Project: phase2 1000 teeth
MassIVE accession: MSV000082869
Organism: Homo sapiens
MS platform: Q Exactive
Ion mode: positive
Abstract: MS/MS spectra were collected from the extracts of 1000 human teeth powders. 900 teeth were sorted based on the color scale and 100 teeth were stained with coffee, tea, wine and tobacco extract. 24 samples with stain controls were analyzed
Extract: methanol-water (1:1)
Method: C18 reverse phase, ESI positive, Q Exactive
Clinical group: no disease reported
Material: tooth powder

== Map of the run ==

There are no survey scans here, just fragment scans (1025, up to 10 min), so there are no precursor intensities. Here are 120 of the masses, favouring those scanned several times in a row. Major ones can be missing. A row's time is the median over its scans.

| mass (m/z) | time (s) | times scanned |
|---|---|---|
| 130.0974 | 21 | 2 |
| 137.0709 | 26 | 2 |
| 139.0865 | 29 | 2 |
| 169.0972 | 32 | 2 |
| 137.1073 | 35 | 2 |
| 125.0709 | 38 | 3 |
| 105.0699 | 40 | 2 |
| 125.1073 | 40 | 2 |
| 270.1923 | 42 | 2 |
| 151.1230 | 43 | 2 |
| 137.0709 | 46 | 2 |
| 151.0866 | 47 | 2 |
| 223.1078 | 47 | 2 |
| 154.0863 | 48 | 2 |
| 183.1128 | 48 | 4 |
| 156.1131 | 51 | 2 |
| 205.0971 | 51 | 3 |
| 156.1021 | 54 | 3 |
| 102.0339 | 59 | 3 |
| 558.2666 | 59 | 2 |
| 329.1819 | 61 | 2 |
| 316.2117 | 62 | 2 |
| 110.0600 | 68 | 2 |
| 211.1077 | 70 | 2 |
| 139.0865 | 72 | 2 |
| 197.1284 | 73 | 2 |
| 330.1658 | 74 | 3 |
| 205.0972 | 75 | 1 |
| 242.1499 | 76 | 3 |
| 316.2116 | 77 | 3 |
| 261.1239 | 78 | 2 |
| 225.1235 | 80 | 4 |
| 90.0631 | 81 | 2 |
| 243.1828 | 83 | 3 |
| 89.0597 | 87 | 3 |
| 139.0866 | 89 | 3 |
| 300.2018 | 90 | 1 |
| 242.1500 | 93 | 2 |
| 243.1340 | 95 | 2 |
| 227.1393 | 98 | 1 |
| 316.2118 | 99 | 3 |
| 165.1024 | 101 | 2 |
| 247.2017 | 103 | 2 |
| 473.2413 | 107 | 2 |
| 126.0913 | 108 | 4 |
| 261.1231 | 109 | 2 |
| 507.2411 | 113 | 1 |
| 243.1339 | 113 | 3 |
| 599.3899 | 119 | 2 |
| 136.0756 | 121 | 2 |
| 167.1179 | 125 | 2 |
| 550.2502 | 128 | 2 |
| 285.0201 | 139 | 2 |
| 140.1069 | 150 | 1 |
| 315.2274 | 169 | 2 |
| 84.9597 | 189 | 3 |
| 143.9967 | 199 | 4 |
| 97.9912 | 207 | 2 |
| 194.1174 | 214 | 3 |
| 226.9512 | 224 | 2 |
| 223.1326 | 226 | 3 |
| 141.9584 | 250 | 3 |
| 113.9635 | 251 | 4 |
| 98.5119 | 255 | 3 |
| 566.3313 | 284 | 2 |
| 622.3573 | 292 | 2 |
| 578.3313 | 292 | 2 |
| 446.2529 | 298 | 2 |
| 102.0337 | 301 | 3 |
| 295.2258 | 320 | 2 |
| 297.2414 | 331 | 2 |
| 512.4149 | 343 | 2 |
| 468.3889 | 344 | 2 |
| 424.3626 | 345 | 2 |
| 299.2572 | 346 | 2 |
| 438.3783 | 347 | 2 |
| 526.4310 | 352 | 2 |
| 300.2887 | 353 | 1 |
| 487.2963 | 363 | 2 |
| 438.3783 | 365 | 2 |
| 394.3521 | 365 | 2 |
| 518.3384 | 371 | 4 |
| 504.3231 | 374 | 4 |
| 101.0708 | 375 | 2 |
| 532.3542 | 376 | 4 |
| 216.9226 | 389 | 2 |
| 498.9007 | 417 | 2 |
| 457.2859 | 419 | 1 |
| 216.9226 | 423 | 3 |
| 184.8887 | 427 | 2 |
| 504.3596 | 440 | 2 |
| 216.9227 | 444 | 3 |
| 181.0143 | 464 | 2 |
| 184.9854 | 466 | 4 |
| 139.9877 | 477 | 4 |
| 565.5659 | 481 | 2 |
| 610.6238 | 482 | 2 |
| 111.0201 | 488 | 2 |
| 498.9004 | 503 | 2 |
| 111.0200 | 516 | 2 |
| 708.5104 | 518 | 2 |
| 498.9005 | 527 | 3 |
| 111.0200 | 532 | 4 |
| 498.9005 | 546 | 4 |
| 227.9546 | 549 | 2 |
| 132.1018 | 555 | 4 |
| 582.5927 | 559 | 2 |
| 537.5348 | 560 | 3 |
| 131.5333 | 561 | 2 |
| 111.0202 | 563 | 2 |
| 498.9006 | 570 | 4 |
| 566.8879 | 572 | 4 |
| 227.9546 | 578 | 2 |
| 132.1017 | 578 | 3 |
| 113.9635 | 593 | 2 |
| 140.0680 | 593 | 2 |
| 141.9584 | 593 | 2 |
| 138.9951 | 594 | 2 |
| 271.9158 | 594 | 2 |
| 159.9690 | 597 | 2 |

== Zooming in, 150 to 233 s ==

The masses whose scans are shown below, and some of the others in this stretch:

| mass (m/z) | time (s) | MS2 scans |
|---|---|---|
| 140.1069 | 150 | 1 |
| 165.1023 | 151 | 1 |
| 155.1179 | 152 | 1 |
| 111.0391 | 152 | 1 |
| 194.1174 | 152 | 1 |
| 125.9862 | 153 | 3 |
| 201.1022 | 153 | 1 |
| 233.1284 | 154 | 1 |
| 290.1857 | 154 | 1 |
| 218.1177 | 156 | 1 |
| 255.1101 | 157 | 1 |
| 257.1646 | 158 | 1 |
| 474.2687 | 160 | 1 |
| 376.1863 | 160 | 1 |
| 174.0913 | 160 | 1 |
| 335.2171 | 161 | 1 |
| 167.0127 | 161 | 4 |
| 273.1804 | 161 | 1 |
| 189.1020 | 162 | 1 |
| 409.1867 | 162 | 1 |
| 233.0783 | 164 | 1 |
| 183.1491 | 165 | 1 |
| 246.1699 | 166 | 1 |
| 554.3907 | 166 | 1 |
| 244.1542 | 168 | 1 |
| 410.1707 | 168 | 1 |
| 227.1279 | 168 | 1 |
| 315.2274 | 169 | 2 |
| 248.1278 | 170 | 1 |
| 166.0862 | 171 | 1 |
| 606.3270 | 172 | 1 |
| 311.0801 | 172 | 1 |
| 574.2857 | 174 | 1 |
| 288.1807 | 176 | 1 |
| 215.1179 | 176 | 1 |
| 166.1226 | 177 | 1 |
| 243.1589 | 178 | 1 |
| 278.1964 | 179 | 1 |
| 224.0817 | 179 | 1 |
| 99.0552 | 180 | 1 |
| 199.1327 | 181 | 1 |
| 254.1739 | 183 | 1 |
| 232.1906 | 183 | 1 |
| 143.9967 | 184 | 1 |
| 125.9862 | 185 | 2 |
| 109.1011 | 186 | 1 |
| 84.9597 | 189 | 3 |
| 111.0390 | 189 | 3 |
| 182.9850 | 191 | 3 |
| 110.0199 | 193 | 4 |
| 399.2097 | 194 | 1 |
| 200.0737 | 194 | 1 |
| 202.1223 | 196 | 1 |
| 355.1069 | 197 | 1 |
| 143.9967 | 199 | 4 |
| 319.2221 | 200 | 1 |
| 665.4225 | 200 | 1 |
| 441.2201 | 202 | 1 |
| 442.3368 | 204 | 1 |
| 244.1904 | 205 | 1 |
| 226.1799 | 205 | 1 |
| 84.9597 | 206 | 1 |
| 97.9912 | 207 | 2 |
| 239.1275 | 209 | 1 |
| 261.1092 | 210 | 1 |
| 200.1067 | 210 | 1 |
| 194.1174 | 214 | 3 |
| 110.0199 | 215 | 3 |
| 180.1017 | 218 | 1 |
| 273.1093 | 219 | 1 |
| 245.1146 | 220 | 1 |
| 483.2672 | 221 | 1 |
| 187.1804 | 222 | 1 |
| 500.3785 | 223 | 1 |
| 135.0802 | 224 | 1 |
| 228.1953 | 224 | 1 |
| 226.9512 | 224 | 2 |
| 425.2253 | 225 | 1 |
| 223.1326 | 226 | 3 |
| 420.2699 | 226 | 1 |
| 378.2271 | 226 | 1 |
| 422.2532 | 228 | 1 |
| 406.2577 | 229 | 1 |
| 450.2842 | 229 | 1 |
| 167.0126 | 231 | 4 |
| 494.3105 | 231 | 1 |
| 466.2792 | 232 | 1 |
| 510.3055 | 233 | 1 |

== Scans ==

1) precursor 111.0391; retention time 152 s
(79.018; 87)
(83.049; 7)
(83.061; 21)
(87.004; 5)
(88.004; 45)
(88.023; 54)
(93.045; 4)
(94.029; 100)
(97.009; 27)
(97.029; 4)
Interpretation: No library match. No confident formula.

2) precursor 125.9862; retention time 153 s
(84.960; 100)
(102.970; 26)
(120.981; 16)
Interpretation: Probably not a sample metabolite as such: calcium adduct ion, CaC3H4NO2+.

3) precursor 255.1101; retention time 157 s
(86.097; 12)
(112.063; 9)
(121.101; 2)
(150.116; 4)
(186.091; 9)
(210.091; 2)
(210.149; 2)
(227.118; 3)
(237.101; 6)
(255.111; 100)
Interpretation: Ion formula C13H16N2NaO2+; adduct and structure open. Another ion of the same compound would help confirm this.
Peaks: 255.111 precursor | 186.091 C12H12NO+ (CH4NNaO lost) | 150.116 C9H14N2+• | 121.101 C9H13+ (C4H3N2NaO2 lost) | 86.097 C5H12N+ (C8H4NNaO2 lost)

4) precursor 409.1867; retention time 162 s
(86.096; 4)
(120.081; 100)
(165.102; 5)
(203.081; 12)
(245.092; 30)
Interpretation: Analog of H-phe-trp-oh (NC(Cc1ccccc1)C(=O)NC(Cc1c[nH]c2ccccc12)C(=O)O); mass difference +57.0215, +C2H3NO. 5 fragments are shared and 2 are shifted. Formula C22H24N4O4, [M+H]+. The link is tentative.
Peaks: 245.092 C13H13N2O3+ (C9H12N2O lost) | 203.081 C11H11N2O2+ | 120.081 C8H10N+ | 86.096 C5H12N+

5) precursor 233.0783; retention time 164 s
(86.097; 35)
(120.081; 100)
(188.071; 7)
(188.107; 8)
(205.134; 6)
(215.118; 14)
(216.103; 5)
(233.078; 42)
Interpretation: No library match. No confident formula. Small ions: 86.097 C5H12N+. Often a marker: 86.097 (leucine or isoleucine immonium); isomers are possible.

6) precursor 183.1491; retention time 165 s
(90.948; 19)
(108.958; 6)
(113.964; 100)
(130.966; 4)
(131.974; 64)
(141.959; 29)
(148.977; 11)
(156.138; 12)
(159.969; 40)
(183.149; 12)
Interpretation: Ion formula probably C10H19N2O+. This scan alone may not settle the call. Some main peaks are unassigned, so the spectrum may be mixed.

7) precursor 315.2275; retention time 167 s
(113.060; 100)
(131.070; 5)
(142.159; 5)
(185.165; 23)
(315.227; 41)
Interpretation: Likely formula C16H30N2O4 ([M+H]+, ion C16H31N2O4+).
Peaks: 315.227 precursor | 185.165 C10H21N2O+ (C6H10O3 lost) | 142.159 C9H20N+ (C7H11NO4 lost) | 131.070 C6H11O3+ (C10H20N2O lost) | 113.060 C6H9O2+

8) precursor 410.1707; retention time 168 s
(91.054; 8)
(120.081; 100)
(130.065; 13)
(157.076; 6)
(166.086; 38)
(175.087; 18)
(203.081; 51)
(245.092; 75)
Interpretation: Likely formula C22H23N3O5 ([M+H]+, ion C22H24N3O5+).
Peaks: 245.092 C13H13N2O3+ (C9H11NO2 lost) | 203.081 C11H11N2O2+ | 175.087 C10H11N2O+ | 166.086 C9H12NO2+ | 157.076 C10H9N2+ | 130.065 C9H8N+ | 120.081 C8H10N+ | 91.054 C7H7+
Possible structures for C22H23N3O5 [M+H]+ (probability): O=C(CC1NC(=O)C(Cc2ccccc2)NC1=O)NC(Cc1ccccc1)C(=O)O (in silico) (0.17) | none of these (0.83)

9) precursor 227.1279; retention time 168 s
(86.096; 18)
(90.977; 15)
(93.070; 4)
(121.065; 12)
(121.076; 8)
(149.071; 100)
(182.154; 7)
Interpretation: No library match. No confident formula. Small ions: 121.076 C7H9N2+, 121.065 C8H9O+, 86.096 C5H12N+. Often a marker: 86.096 (leucine or isoleucine immonium); isomers are possible.

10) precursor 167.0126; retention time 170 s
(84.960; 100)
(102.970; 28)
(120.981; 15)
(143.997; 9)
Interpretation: Likely inorganic or metal-containing ion.

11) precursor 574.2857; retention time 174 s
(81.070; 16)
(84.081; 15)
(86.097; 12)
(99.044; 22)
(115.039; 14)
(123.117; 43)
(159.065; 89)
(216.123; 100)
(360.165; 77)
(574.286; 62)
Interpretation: Ion formula probably C27H44NO12+.
Peaks: 574.286 precursor | 360.165 C16H26NO8+ | 216.123 C10H18NO4+ | 159.065 C7H11O4+ | 123.117 C9H15+ | 115.039 C5H7O3+ | 99.044 C5H7O2+ | 86.097 C5H12N+ | 84.081 C5H10N+ | 81.070 C6H9+

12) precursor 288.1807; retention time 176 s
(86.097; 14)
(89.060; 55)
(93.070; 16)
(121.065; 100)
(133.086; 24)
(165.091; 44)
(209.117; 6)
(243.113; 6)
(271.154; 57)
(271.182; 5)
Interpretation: [M+NH4]+ of C14H22O5, probably 2-[2-[2-(2-phenoxyethoxy)ethoxy]ethoxy]ethanol, OCCOCCOCCOCCOc1ccccc1. Class: Phenol ethers.
Peaks: 271.154 C14H23O5+ (NH3 lost) | 209.117 C12H17O3+ | 133.086 C6H13O3+ (C8H13NO2 lost) | 121.065 C8H9O+ | 93.070 C7H9+ (C7H17NO5 lost) | 89.060 C4H9O2+ (C10H17NO3 lost)
Possible structures for C14H22O5 [M+NH4]+ (probability): 2-[2-[2-(2-phenoxyethoxy)ethoxy]ethoxy]ethanol, OCCOCCOCCOCCOc1ccccc1 (0.74) | none of these (0.26)

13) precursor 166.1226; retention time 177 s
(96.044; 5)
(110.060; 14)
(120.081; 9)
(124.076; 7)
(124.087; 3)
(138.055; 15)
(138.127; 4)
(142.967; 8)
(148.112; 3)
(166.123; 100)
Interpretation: Ion formula C10H16NO+; adduct and structure open.
Peaks: 166.123 precursor | 148.112 C10H14N+ (H2O lost) | 138.127 C9H16N+ (CO lost) | 124.076 C7H10NO+ (C3H6 lost) | 120.081 C8H10N+ (C2H6O lost) | 110.060 C6H8NO+ (C4H8 lost) | 96.044 C5H6NO+ (C5H10 lost)

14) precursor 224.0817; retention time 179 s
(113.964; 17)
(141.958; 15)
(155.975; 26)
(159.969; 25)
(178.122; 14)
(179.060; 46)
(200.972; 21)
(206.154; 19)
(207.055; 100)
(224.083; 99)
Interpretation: [M+H]+ of C13H9N3O; best candidate, uncertain: phenazine-1-carboxamide, NC(=O)c1cccc2nc3ccccc3nc12.

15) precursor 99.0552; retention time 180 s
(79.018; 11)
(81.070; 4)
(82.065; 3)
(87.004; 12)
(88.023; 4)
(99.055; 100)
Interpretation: Ion formula C4H7N2O+; adduct and structure open. This scan alone may not settle the call.

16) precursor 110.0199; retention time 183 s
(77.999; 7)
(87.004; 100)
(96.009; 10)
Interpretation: Likely inorganic or metal-containing ion.

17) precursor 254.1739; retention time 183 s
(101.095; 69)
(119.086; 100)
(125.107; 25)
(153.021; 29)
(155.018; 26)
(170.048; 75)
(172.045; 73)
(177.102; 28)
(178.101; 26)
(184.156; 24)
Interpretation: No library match. No confident formula. Small ions: 119.086 C9H11+.

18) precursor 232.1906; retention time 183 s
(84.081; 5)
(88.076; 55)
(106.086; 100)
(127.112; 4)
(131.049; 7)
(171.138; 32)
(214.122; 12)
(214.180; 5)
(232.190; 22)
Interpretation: Ion formula C12H26NO3+; adduct and structure open. Class: Fatty Acyls.
Peaks: 232.190 precursor | 214.180 C12H24NO2+ (H2O lost) | 171.138 C10H19O2+ (C2H7NO lost) | 127.112 C8H15O+ (C4H11NO2 lost) | 106.086 C4H12NO2+ (C8H14O lost) | 88.076 C4H10NO+ (C8H16O2 lost) | 84.081 C5H10N+ (C7H16O3 lost)

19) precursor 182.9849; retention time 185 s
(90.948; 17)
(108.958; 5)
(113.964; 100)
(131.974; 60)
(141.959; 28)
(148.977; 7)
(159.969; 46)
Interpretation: Likely inorganic or metal-containing ion.

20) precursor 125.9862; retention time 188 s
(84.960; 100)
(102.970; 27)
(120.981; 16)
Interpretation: Probably not a sample metabolite as such: calcium adduct ion, CaC3H4NO2+.

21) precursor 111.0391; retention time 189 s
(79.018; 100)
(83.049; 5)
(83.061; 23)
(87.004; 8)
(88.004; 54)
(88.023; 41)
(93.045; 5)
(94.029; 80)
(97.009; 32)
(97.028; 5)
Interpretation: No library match. No confident formula.

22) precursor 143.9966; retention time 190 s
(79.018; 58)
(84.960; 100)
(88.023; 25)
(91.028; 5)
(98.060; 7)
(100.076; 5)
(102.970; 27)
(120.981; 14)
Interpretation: Probably not a sample metabolite as such: calcium adduct ion, CaC3H6NO3+.

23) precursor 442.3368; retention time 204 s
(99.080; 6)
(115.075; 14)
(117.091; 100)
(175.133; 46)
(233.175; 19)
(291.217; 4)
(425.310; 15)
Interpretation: [M+NH4]+ of C21H44O8, probably PPG (7), CC(O)COC(C)COC(C)COC(C)COC(C)COC(C)COC(C)CO. Class: Organooxygen compounds.
Peaks: 425.310 C21H45O8+ (NH3 lost) | 233.175 C12H25O4+ | 175.133 C9H19O3+ | 117.091 C6H13O2+ | 115.075 C6H11O2+ | 99.080 C6H11O+
Possible structures for C21H44O8 [M+NH4]+ (probability): PPG (7), CC(O)COC(C)COC(C)COC(C)COC(C)COC(C)COC(C)CO (0.76) | CC(O)COCC(C)OCC(C)OCC(C)OCC(C)OCC(C)OCC(C)O (0.04) | none of these (0.20)

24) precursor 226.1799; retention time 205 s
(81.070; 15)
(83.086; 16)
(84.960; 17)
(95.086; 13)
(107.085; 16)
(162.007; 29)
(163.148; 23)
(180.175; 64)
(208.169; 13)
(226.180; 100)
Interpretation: Ion formula probably C13H24NO2+.
Peaks: 226.180 precursor | 208.169 C13H22NO+ (H2O lost) | 180.175 C12H22N+ (CH2O2 lost) | 163.148 C12H19+ (CH5NO2 lost) | 107.085 C8H11+ (C5H13NO2 lost) | 95.086 C7H11+ (C6H13NO2 lost) | 83.086 C6H11+ (C7H13NO2 lost) | 81.070 C6H9+ (C7H15NO2 lost)

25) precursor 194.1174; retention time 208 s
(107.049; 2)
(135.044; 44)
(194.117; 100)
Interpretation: Ion formula C11H16NO2+; adduct and structure open.
Peaks: 194.117 precursor | 135.044 C8H7O2+ (C3H9N lost) | 107.049 C7H7O+ (C4H9NO lost)

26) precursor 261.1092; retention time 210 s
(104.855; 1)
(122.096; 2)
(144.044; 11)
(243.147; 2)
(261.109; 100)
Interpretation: Ion formula C13H18NaO4+; adduct and structure open. Another ion of the same compound would help confirm this.

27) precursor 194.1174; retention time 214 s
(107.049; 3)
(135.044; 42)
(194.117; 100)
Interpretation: Ion formula C11H16NO2+; adduct and structure open.
Peaks: 194.117 precursor | 135.044 C8H7O2+ (C3H9N lost) | 107.049 C7H7O+ (C4H9NO lost)

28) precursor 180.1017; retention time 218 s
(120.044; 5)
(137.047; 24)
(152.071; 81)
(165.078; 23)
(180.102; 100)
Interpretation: [M+H]+ of C10H13NO2; best candidate, uncertain: ethyl 4-(methylamino)benzoate, CCOC(=O)c1ccc(NC)cc1. Class: Benzene and substituted derivatives.
Peaks: 180.102 precursor | 165.078 C9H11NO2+• | 152.071 C8H10NO2+ (C2H4 lost) | 137.047 C7H7NO2+• | 120.044 C7H6NO+ (C3H8O lost)
Possible structures for C10H13NO2 [M+H]+ (probability): ethyl 4-(methylamino)benzoate, CCOC(=O)c1ccc(NC)cc1 (0.54) | none of these (0.46)

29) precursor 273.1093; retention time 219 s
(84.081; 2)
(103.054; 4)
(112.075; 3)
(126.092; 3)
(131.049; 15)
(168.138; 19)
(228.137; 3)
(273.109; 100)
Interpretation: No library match. Candidate ion formulas, none certain: C12H21N2OS2+, score 0.18. Small ions: 126.092 C7H12NO+, 103.054 C8H7+, 84.081 C5H10N+.

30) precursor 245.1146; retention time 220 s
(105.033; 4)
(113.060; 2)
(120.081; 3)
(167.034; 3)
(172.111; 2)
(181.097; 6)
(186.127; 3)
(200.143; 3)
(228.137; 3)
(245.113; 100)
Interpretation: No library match. No confident formula. Small ions: 120.081 C8H10N+, 113.060 C6H9O2+. Often a marker: 120.081 (phenylalanine immonium); isomers are possible.

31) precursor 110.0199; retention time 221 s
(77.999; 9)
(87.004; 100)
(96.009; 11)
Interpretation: Likely inorganic or metal-containing ion.

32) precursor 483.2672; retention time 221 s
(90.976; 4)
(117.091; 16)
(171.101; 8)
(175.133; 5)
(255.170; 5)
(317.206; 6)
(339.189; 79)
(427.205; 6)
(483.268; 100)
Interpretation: Likely formula C22H40N2O8 ([M+Na]+, ion C22H40N2NaO8+).
Peaks: 483.268 precursor | 427.205 C18H32N2NaO8+ (C4H8 lost) | 339.189 C15H28N2NaO5+ (C7H12O3 lost) | 317.206 C15H29N2O5+ (C7H11NaO3 lost) | 255.170 C13H23N2O3+ | 175.133 C9H19O3+ | 171.101 C9H15O3+ | 117.091 C6H13O2+

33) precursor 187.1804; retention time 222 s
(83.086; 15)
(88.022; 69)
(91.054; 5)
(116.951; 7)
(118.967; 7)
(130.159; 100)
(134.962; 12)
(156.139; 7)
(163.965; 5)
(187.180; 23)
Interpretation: Likely formula C10H22N2O ([M+H]+, ion C10H23N2O+).
Peaks: 187.180 precursor | 156.139 C9H18NO+ (CH5N lost) | 130.159 C8H20N+ (C2H3NO lost) | 91.054 C7H7+ | 83.086 C6H11+ (C4H12N2O lost)
Possible structures for C10H22N2O [M+H]+ (probability): 1,1-dibutyl-3-methylurea, CCCCN(CCCC)C(=O)NC (0.13) | none of these (0.87)

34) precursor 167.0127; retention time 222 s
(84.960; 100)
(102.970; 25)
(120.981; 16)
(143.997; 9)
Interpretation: Likely inorganic or metal-containing ion.

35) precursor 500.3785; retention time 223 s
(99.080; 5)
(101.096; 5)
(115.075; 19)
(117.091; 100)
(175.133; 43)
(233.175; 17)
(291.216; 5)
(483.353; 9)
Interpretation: [M+NH4]+ of C24H50O9, probably PPG (8), CC(O)COC(C)COC(C)COC(C)COC(C)COC(C)COC(C)COC(C)CO. Class: Organooxygen compounds.
Peaks: 483.353 C24H51O9+ (NH3 lost) | 233.175 C12H25O4+ | 175.133 C9H19O3+ | 117.091 C6H13O2+ | 115.075 C6H11O2+ | 101.096 C6H13O+ | 99.080 C6H11O+
Possible structures for C24H50O9 [M+NH4]+ (probability): PPG (8), CC(O)COC(C)COC(C)COC(C)COC(C)COC(C)COC(C)COC(C)CO (0.77) | OCCCOCCCOCCCOCCCOCCCOCCCOCCCOCCCO (0.05) | CC(O)COC(C)COC(C)COC(C)COCC(C)OCC(C)OCC(C)OCC(C)O (0.04) | none of these (0.14)

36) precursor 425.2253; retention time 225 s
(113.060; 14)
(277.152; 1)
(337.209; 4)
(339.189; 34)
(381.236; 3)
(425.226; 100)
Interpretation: Likely formula C19H34N2O7 ([M+Na]+, ion C19H34N2NaO7+). Class: Carboxylic acids and derivatives.
Peaks: 425.226 precursor | 381.236 C18H34N2NaO5+ (CO2 lost) | 339.189 C15H28N2NaO5+ (C4H6O2 lost) | 337.209 C16H30N2NaO4+ (C3H4O3 lost) | 277.152 C13H22N2NaO3+ (C6H12O4 lost) | 113.060 C6H9O2+
Possible structures for C19H34N2O7 [M+Na]+ (probability): C=C(C)C(=O)OCCOC(=O)NCC(C)(C)CC(C)CCNC(=O)OCCO (0.11) | C=C(C)C(=O)OCCOC(=O)NCCC(C)CC(C)(C)CNC(=O)OCCO (0.09) | C=C(C)C(=O)OCCOC(=O)NCC(C)CC(C)(C)CCNC(=O)OCCO (in silico) (0.07) | C=C(C)C(=O)OCCOC(=O)NCCC(C)(C)CC(C)CNC(=O)OCCO (in silico) (0.06) | none of these (0.67)

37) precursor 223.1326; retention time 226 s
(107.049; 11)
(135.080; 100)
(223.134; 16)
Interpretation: Ion formula C13H19O3+; adduct and structure open.
Peaks: 223.134 precursor | 135.080 C9H11O+ (C4H8O2 lost) | 107.049 C7H7O+ (C6H12O2 lost)

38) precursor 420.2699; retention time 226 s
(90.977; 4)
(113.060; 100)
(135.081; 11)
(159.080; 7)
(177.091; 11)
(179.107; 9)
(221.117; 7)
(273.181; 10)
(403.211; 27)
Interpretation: Comes out with scan 36, and together they fit one molecule, C19H34N2O7, as [M+Na]+ there and [M+NH4]+ here. So this ion is probably C19H38N3O7+.
Peaks: 273.181 C13H25N2O4+ (C6H13NO3 lost) | 221.117 C13H17O3+ | 179.107 C11H15O2+ | 177.091 C11H13O2+ | 159.080 C11H11O+ | 135.081 C9H11O+ | 113.060 C6H9O2+

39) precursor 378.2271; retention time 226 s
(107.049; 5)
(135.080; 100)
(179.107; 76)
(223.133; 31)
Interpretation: [M+NH4]+ of C21H28O5, probably CC(C)(c1ccc(OCCO)cc1)c1ccc(OCCOCCO)cc1. Class: Benzene and substituted derivatives.
Peaks: 223.133 C13H19O3+ (C8H13NO2 lost) | 179.107 C11H15O2+ (C10H17NO3 lost) | 135.080 C9H11O+ | 107.049 C7H7O+
Possible structures for C21H28O5 [M+NH4]+ (probability): CC(C)(c1ccc(OCCO)cc1)c1ccc(OCCOCCO)cc1 (0.81) | none of these (0.19)

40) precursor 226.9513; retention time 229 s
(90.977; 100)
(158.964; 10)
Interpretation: Likely salt cluster ion.

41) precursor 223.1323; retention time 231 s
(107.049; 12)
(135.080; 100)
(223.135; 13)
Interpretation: Ion formula C13H19O3+; adduct and structure open.
Peaks: 223.135 precursor | 135.080 C9H11O+ (C4H8O2 lost) | 107.049 C7H7O+ (C6H12O2 lost)

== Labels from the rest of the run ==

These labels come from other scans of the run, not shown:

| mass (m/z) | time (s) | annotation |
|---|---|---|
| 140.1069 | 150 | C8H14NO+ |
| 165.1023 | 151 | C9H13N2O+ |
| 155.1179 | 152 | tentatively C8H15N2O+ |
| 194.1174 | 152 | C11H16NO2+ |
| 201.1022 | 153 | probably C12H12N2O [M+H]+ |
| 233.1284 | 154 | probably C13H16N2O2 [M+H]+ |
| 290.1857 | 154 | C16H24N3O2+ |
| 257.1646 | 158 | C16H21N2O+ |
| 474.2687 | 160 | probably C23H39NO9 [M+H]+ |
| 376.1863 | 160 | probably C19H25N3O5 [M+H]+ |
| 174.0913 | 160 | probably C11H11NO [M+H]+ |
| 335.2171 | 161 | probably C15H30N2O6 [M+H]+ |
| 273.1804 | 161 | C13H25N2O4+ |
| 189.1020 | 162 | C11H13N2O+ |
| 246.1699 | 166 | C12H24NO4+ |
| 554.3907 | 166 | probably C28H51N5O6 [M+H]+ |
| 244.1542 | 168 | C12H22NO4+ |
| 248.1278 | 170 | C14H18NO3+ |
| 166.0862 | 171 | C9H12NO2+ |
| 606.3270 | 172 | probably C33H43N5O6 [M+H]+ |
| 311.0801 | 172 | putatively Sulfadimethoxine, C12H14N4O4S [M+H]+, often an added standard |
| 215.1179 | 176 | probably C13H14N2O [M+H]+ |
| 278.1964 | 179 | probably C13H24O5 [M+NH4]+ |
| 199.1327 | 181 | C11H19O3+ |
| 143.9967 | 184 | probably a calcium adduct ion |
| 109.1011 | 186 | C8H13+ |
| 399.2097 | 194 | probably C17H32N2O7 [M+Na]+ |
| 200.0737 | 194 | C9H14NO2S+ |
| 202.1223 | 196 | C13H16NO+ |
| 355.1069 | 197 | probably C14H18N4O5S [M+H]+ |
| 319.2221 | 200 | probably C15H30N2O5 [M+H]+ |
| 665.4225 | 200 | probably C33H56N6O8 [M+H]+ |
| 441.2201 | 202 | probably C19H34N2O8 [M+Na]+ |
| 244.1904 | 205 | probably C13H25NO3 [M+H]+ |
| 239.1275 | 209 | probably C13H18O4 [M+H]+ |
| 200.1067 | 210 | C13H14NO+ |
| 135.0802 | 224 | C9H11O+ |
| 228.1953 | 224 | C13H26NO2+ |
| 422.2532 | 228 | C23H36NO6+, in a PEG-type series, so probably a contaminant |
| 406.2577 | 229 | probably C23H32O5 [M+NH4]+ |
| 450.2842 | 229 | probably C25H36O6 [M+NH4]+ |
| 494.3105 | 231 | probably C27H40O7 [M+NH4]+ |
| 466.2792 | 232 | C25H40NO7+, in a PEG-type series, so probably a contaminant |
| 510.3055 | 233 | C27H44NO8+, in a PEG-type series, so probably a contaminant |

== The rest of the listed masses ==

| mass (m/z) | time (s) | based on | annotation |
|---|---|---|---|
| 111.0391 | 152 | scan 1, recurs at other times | unlabelled (perhaps background, or a peak's tail) |
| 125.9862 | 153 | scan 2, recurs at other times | probably a calcium adduct ion (perhaps background, or a peak's tail) |
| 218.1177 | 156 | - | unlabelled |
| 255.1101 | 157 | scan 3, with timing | probably [M+Na]+ of the molecule that gives 233.1284 (C13H16N2O2) |
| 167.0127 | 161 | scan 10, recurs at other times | probably an inorganic or metal-containing ion (perhaps background, or a peak's tail) |
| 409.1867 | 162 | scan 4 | probably C22H24N4O4 [M+H]+ |
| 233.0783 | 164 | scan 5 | unlabelled |
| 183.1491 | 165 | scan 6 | tentatively C10H19N2O+ (the spectrum may be mixed) |
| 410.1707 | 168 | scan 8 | probably C22H23N3O5 [M+H]+ |
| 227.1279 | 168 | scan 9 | unlabelled |
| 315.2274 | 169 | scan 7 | probably C16H30N2O4 [M+H]+ |
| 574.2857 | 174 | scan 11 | tentatively C27H44NO12+ |
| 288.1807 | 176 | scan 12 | likely 2-[2-[2-(2-phenoxyethoxy)ethoxy]ethoxy]ethanol, C14H22O5 [M+NH4]+, usually a lab contaminant |
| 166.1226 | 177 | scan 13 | C10H16NO+ |
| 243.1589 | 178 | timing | probably [M+H-H2O]+ of the molecule that gives 278.1964 (C13H24O5) |
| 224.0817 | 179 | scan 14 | tentatively phenazine-1-carboxamide, C13H9N3O [M+H]+ |
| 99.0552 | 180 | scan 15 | probably C4H7N2O+ |
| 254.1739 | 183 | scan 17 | unlabelled |
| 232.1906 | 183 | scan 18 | C12H26NO3+ |
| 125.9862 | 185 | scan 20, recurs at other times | probably a calcium adduct ion (perhaps background, or a peak's tail) |
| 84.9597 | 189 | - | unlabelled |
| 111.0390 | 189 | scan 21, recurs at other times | unlabelled (perhaps background, or a peak's tail) |
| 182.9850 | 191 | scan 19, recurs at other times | probably an inorganic or metal-containing ion (perhaps background, or a peak's tail) |
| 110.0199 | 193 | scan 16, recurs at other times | probably an inorganic or metal-containing ion (perhaps background, or a peak's tail) |
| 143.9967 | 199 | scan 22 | probably a calcium adduct ion |
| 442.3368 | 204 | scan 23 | likely PPG (7), C21H44O8 [M+NH4]+, usually a lab contaminant |
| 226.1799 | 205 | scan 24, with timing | probably [M+H-H2O]+ of the molecule that gives 244.1904 (C13H25NO3) |
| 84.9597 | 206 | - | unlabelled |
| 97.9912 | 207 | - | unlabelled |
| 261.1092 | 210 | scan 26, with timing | probably [M+Na]+ of the molecule that gives 239.1275 (C13H18O4) |
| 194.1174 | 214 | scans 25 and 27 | C11H16NO2+ |
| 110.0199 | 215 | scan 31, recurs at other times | probably an inorganic or metal-containing ion (perhaps background, or a peak's tail) |
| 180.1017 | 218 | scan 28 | tentatively ethyl 4-(methylamino)benzoate, C10H13NO2 [M+H]+ |
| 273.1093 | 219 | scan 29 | unlabelled |
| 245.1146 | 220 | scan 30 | unlabelled |
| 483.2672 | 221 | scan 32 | probably C22H40N2O8 [M+Na]+ |
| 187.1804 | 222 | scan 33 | probably C10H22N2O [M+H]+ |
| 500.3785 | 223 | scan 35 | likely PPG (8), C24H50O9 [M+NH4]+, usually a lab contaminant |
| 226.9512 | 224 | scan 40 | probably a salt cluster ion |
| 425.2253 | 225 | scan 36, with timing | probably [M+Na]+ of the molecule that gives 420.2699 (C19H34N2O7) |
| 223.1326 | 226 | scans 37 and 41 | C13H19O3+ |
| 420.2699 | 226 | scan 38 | probably C19H34N2O7 [M+NH4]+ |
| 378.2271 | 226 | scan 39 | likely CC(C)(c1ccc(OCCO)cc1)c1ccc(OCCOCCO)cc1, C21H28O5 [M+NH4]+, usually a lab contaminant |
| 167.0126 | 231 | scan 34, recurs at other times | probably an inorganic or metal-containing ion (perhaps background, or a peak's tail) |

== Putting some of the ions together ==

- At 154 s, 2 masses probably come from one molecule, C13H16N2O2: 233.1284 [M+H]+ and 255.1101 [M+Na]+.
- At 179 s, 2 masses probably come from one molecule, C13H24O5: 278.1964 [M+NH4]+ and 243.1589 [M+H-H2O]+.
- At 205 s, 2 masses probably come from one molecule, C13H25NO3: 244.1904 [M+H]+ and 226.1799 [M+H-H2O]+.
- At 209 s, 2 masses probably come from one molecule, C13H18O4: 239.1275 [M+H]+ and 261.1092 [M+Na]+.
- At 226 s, 2 masses probably come from one molecule, C19H34N2O7: 420.2699 [M+NH4]+ and 425.2253 [M+Na]+.